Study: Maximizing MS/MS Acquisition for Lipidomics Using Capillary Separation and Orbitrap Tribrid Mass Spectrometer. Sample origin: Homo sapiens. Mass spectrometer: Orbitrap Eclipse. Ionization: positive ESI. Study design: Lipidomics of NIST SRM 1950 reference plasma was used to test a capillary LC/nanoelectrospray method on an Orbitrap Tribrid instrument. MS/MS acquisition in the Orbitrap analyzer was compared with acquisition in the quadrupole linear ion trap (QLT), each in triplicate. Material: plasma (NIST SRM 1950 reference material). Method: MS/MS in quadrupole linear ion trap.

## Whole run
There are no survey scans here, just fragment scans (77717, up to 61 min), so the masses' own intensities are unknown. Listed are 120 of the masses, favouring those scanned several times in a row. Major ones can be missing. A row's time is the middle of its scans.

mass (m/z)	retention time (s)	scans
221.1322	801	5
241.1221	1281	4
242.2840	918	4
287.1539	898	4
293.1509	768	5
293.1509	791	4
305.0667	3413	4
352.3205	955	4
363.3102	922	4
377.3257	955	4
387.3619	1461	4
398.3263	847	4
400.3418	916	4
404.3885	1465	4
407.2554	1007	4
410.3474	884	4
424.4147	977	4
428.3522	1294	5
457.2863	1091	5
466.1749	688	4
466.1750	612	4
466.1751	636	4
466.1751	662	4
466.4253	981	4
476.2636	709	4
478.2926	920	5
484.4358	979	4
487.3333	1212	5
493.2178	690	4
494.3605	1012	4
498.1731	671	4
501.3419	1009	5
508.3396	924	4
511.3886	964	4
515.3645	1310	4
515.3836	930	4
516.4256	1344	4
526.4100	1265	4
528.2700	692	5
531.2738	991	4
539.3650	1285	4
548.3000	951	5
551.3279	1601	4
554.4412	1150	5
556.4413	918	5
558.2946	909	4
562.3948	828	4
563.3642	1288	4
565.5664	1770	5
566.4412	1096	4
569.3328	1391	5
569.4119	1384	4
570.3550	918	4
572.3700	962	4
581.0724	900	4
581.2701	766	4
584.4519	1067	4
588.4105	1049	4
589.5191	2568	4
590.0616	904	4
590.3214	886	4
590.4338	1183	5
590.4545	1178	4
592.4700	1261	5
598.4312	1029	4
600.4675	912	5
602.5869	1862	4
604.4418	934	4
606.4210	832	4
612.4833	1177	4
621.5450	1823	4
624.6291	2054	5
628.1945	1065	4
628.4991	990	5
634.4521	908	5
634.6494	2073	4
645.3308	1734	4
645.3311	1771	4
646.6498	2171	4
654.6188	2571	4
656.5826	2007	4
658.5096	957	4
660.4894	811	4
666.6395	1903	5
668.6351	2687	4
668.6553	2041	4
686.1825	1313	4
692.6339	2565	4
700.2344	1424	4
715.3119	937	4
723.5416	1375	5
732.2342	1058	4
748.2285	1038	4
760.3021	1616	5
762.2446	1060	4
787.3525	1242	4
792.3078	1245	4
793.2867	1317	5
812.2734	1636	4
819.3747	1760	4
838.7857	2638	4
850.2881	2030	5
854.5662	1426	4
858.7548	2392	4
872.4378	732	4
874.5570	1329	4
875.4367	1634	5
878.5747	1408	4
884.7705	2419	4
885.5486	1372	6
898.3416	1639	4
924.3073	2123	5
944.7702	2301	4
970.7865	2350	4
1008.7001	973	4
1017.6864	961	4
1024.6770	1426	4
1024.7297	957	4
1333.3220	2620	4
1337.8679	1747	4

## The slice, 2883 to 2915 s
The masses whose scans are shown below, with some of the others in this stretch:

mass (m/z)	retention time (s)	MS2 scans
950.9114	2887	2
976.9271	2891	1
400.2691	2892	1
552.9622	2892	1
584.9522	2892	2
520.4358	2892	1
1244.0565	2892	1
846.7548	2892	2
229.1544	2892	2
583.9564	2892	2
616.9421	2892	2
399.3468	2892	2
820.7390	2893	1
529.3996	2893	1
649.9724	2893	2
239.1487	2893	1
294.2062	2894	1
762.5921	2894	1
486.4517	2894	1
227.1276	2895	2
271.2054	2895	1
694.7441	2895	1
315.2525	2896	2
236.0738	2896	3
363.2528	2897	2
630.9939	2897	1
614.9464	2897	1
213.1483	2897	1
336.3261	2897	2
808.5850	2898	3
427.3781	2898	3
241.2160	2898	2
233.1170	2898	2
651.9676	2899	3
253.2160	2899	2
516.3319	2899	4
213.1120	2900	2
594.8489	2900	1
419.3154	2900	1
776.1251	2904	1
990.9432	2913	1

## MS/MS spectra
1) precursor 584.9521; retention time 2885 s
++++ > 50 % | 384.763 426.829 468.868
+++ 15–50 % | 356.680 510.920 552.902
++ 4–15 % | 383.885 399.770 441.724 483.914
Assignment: Likely inorganic or metal-containing ion. (p = 0.65)

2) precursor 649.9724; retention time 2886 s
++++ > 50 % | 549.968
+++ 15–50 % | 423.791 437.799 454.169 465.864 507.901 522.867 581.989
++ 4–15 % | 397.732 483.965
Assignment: Likely inorganic or metal-containing ion. (p = 0.65)

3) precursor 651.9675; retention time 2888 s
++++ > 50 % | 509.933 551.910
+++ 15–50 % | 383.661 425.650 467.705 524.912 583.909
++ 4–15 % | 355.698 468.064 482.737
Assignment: Likely inorganic or metal-containing ion. (p = 0.65)

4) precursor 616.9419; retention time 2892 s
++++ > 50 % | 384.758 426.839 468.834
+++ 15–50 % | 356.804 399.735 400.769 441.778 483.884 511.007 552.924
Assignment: Likely inorganic or metal-containing ion. (p = 0.65)

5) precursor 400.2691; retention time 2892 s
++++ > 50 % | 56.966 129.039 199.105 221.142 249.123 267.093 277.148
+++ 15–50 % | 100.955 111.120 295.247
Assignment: Ion formula probably C21H38NO6+. A better scan would help confirm this. Much of the strong signal is not assigned to this ion.

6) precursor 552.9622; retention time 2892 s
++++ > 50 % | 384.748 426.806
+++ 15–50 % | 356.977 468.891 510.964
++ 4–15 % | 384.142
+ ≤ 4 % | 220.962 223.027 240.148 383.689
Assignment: Likely inorganic or metal-containing ion. (p = 0.65)

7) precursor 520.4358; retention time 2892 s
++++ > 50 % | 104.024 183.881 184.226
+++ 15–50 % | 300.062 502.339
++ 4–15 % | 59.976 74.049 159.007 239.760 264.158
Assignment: Ion formula probably C32H58NO4+. A better scan would help confirm this. Much of the strong signal is not assigned to this ion.

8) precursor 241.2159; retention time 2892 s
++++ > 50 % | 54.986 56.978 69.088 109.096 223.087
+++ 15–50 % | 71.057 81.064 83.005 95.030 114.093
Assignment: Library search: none. No confident formula.

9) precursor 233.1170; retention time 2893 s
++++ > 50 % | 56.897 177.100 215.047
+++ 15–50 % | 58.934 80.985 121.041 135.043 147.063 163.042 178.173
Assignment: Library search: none. No confident formula.

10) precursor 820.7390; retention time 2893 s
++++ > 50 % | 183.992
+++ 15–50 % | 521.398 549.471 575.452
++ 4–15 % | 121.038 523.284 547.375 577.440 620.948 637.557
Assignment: Ion formula probably C51H98NO6+. Much of the strong signal is not assigned to this ion.

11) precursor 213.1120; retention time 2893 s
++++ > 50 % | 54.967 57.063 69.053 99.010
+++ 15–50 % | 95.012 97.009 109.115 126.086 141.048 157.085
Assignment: Ion formula probably C11H17O4+. Much of the strong signal is not assigned to this ion.

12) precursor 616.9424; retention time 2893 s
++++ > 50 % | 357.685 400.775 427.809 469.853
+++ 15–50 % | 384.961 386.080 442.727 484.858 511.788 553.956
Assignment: Likely inorganic or metal-containing ion. (p = 0.65)

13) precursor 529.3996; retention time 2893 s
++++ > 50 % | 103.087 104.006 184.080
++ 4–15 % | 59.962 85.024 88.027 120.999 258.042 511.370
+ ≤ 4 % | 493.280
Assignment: Ion formula probably C32H53N2O4+.

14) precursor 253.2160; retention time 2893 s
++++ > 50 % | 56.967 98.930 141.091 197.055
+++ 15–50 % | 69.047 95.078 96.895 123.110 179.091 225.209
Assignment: Ion formula probably C16H29O2+. Much of the strong signal is not assigned to this ion.

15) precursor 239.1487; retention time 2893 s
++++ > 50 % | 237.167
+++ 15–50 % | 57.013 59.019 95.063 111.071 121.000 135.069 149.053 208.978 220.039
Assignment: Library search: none. No confident formula.

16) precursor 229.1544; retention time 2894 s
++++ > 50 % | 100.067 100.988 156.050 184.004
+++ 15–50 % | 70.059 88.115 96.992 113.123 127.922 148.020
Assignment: Ion formula probably C11H21N2O3+. A better scan would help confirm this. Much of the strong signal is not assigned to this ion.

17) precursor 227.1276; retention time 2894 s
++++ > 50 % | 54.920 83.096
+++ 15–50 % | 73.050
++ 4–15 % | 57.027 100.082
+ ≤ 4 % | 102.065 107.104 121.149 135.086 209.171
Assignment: The ion is C12H19O4+. A better scan would help confirm this. Much of the strong signal is not assigned to this ion.

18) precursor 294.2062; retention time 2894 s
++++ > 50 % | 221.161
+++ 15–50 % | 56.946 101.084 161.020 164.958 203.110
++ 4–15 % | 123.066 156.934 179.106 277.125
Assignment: Ion formula probably C17H28NO3+. Much of the strong signal is not assigned to this ion.

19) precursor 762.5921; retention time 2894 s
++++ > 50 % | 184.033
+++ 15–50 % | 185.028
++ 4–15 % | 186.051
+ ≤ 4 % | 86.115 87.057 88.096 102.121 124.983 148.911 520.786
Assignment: Ion formula probably C42H83NO8P+. What was isolated is the M+2 isotope of that ion.

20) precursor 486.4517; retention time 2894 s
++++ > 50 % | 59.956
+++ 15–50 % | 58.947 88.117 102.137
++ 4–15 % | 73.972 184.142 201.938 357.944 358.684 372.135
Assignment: Ion formula probably C29H60NO4+. Much of the strong signal is not assigned to this ion.

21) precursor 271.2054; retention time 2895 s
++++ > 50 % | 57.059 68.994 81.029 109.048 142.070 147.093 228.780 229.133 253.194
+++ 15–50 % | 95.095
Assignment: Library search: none. No confident formula. Neutral losses: H2O to 253.194.

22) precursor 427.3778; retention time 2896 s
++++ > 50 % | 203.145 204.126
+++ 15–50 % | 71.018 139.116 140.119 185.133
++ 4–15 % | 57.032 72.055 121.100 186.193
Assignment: The ion is C26H51O4+. A better scan would help confirm this.

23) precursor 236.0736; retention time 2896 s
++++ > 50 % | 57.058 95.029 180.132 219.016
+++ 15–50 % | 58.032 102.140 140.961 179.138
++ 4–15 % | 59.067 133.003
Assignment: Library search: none. No confident formula.

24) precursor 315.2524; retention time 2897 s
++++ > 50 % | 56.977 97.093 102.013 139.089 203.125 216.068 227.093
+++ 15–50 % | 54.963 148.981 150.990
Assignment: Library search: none. No confident formula.

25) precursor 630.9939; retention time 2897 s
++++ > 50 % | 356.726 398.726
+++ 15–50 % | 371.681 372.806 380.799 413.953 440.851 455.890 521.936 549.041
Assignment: Likely inorganic or metal-containing ion. (p = 0.65)

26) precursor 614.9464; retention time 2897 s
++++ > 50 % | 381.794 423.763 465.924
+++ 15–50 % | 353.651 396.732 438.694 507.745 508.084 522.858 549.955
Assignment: Likely inorganic or metal-containing ion. (p = 0.65)

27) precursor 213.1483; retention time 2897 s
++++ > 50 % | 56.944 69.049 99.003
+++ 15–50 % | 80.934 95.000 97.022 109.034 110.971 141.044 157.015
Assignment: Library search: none. No confident formula.

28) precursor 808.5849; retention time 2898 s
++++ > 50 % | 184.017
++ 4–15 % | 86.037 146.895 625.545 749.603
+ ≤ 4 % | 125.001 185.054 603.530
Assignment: Ion formula probably C46H83NO8P+. A better scan would help confirm this.

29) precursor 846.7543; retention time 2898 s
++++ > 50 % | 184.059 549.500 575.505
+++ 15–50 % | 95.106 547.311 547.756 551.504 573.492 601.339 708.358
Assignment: The ion is C53H100NO6+.

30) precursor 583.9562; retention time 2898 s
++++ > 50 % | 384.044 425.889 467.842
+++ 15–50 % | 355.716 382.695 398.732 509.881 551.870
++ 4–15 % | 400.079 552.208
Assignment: Likely inorganic or metal-containing ion. (p = 0.65)

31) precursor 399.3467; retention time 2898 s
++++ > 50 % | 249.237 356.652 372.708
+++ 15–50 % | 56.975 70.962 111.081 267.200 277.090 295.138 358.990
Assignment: Ion formula probably C24H47O4+. Much of the strong signal is not assigned to this ion.

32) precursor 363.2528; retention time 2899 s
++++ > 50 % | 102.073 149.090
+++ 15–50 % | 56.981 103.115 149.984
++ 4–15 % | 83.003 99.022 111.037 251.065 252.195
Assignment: The ion is C22H35O4+. A better scan would help confirm this. Much of the strong signal is not assigned to this ion.

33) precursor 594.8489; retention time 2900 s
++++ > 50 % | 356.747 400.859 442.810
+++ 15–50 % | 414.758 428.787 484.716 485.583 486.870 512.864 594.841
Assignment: Likely inorganic or metal-containing ion. (p = 0.65)

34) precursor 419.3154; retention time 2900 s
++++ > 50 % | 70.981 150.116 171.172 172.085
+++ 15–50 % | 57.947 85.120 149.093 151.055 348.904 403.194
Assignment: Ion formula probably C26H43O4+. Much of the strong signal is not assigned to this ion.

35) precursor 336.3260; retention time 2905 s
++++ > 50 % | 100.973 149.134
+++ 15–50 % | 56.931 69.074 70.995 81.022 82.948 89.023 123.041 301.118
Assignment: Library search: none. No confident formula.

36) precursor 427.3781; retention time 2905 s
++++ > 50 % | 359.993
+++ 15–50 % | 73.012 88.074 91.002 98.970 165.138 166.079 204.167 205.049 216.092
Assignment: The ion is C26H51O4+. A better scan would help confirm this. Much of the strong signal is not assigned to this ion.

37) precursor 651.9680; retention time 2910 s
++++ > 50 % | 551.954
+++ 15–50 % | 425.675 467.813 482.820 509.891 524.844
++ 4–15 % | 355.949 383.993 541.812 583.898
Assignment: Likely inorganic or metal-containing ion. (p = 0.65)

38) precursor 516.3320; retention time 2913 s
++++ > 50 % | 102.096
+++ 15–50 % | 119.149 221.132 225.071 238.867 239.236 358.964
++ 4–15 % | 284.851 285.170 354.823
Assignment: Ion formula probably C30H46NO6+. Much of the strong signal is not assigned to this ion.

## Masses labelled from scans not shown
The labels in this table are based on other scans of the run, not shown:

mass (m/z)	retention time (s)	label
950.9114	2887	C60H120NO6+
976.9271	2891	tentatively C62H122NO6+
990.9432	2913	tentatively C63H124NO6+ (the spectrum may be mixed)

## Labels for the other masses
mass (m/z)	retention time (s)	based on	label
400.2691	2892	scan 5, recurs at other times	tentatively C21H38NO6+ (the spectrum may be mixed) (perhaps background, or a peak's tail)
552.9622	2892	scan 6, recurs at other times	probably an inorganic or metal-containing ion (perhaps background, or a peak's tail)
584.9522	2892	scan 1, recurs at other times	probably an inorganic or metal-containing ion (perhaps background, or a peak's tail)
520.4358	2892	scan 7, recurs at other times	tentatively C32H58NO4+ (the spectrum may be mixed) (perhaps background, or a peak's tail)
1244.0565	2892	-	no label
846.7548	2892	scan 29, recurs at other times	probably C53H100NO6+ (perhaps background, or a peak's tail)
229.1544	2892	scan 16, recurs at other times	tentatively C11H21N2O3+ (the spectrum may be mixed) (perhaps background, or a peak's tail)
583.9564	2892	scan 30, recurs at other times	probably an inorganic or metal-containing ion (perhaps background, or a peak's tail)
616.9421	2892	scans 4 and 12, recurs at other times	probably an inorganic or metal-containing ion (perhaps background, or a peak's tail)
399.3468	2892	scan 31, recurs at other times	tentatively C24H47O4+ (the spectrum may be mixed) (perhaps background, or a peak's tail)
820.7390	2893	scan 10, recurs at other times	tentatively C51H98NO6+ (the spectrum may be mixed) (perhaps background, or a peak's tail)
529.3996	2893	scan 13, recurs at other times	tentatively C32H53N2O4+ (perhaps background, or a peak's tail)
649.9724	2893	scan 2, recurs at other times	probably an inorganic or metal-containing ion (perhaps background, or a peak's tail)
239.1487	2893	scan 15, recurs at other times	no label (perhaps background, or a peak's tail)
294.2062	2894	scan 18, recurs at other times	tentatively C17H28NO3+ (the spectrum may be mixed) (perhaps background, or a peak's tail)
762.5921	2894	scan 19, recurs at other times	perhaps an isotope peak of C42H83NO8P+ (perhaps background, or a peak's tail)
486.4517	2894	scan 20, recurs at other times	tentatively C29H60NO4+ (the spectrum may be mixed) (perhaps background, or a peak's tail)
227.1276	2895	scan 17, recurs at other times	probably C12H19O4+ (the spectrum may be mixed) (perhaps background, or a peak's tail)
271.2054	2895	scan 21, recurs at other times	no label (perhaps background, or a peak's tail)
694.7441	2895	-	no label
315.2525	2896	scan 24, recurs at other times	no label (perhaps background, or a peak's tail)
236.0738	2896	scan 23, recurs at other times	no label (perhaps background, or a peak's tail)
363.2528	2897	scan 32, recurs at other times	probably C22H35O4+ (the spectrum may be mixed) (perhaps background, or a peak's tail)
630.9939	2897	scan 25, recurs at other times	probably an inorganic or metal-containing ion (perhaps background, or a peak's tail)
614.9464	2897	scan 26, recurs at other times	probably an inorganic or metal-containing ion (perhaps background, or a peak's tail)
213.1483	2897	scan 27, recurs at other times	no label (perhaps background, or a peak's tail)
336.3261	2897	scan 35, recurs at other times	no label (perhaps background, or a peak's tail)
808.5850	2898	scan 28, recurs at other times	tentatively C46H83NO8P+ (perhaps background, or a peak's tail)
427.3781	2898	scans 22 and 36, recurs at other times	probably C26H51O4+ (perhaps background, or a peak's tail)
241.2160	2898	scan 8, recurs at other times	no label (perhaps background, or a peak's tail)
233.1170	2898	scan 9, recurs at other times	no label (perhaps background, or a peak's tail)
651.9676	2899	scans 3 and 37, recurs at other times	probably an inorganic or metal-containing ion (perhaps background, or a peak's tail)
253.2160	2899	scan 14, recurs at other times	tentatively C16H29O2+ (the spectrum may be mixed) (perhaps background, or a peak's tail)
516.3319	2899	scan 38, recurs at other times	tentatively C30H46NO6+ (the spectrum may be mixed) (perhaps background, or a peak's tail)
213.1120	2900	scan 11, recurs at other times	tentatively C11H17O4+ (the spectrum may be mixed) (perhaps background, or a peak's tail)
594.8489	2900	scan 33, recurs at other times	probably an inorganic or metal-containing ion (perhaps background, or a peak's tail)
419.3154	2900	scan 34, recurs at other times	tentatively C26H43O4+ (the spectrum may be mixed) (perhaps background, or a peak's tail)
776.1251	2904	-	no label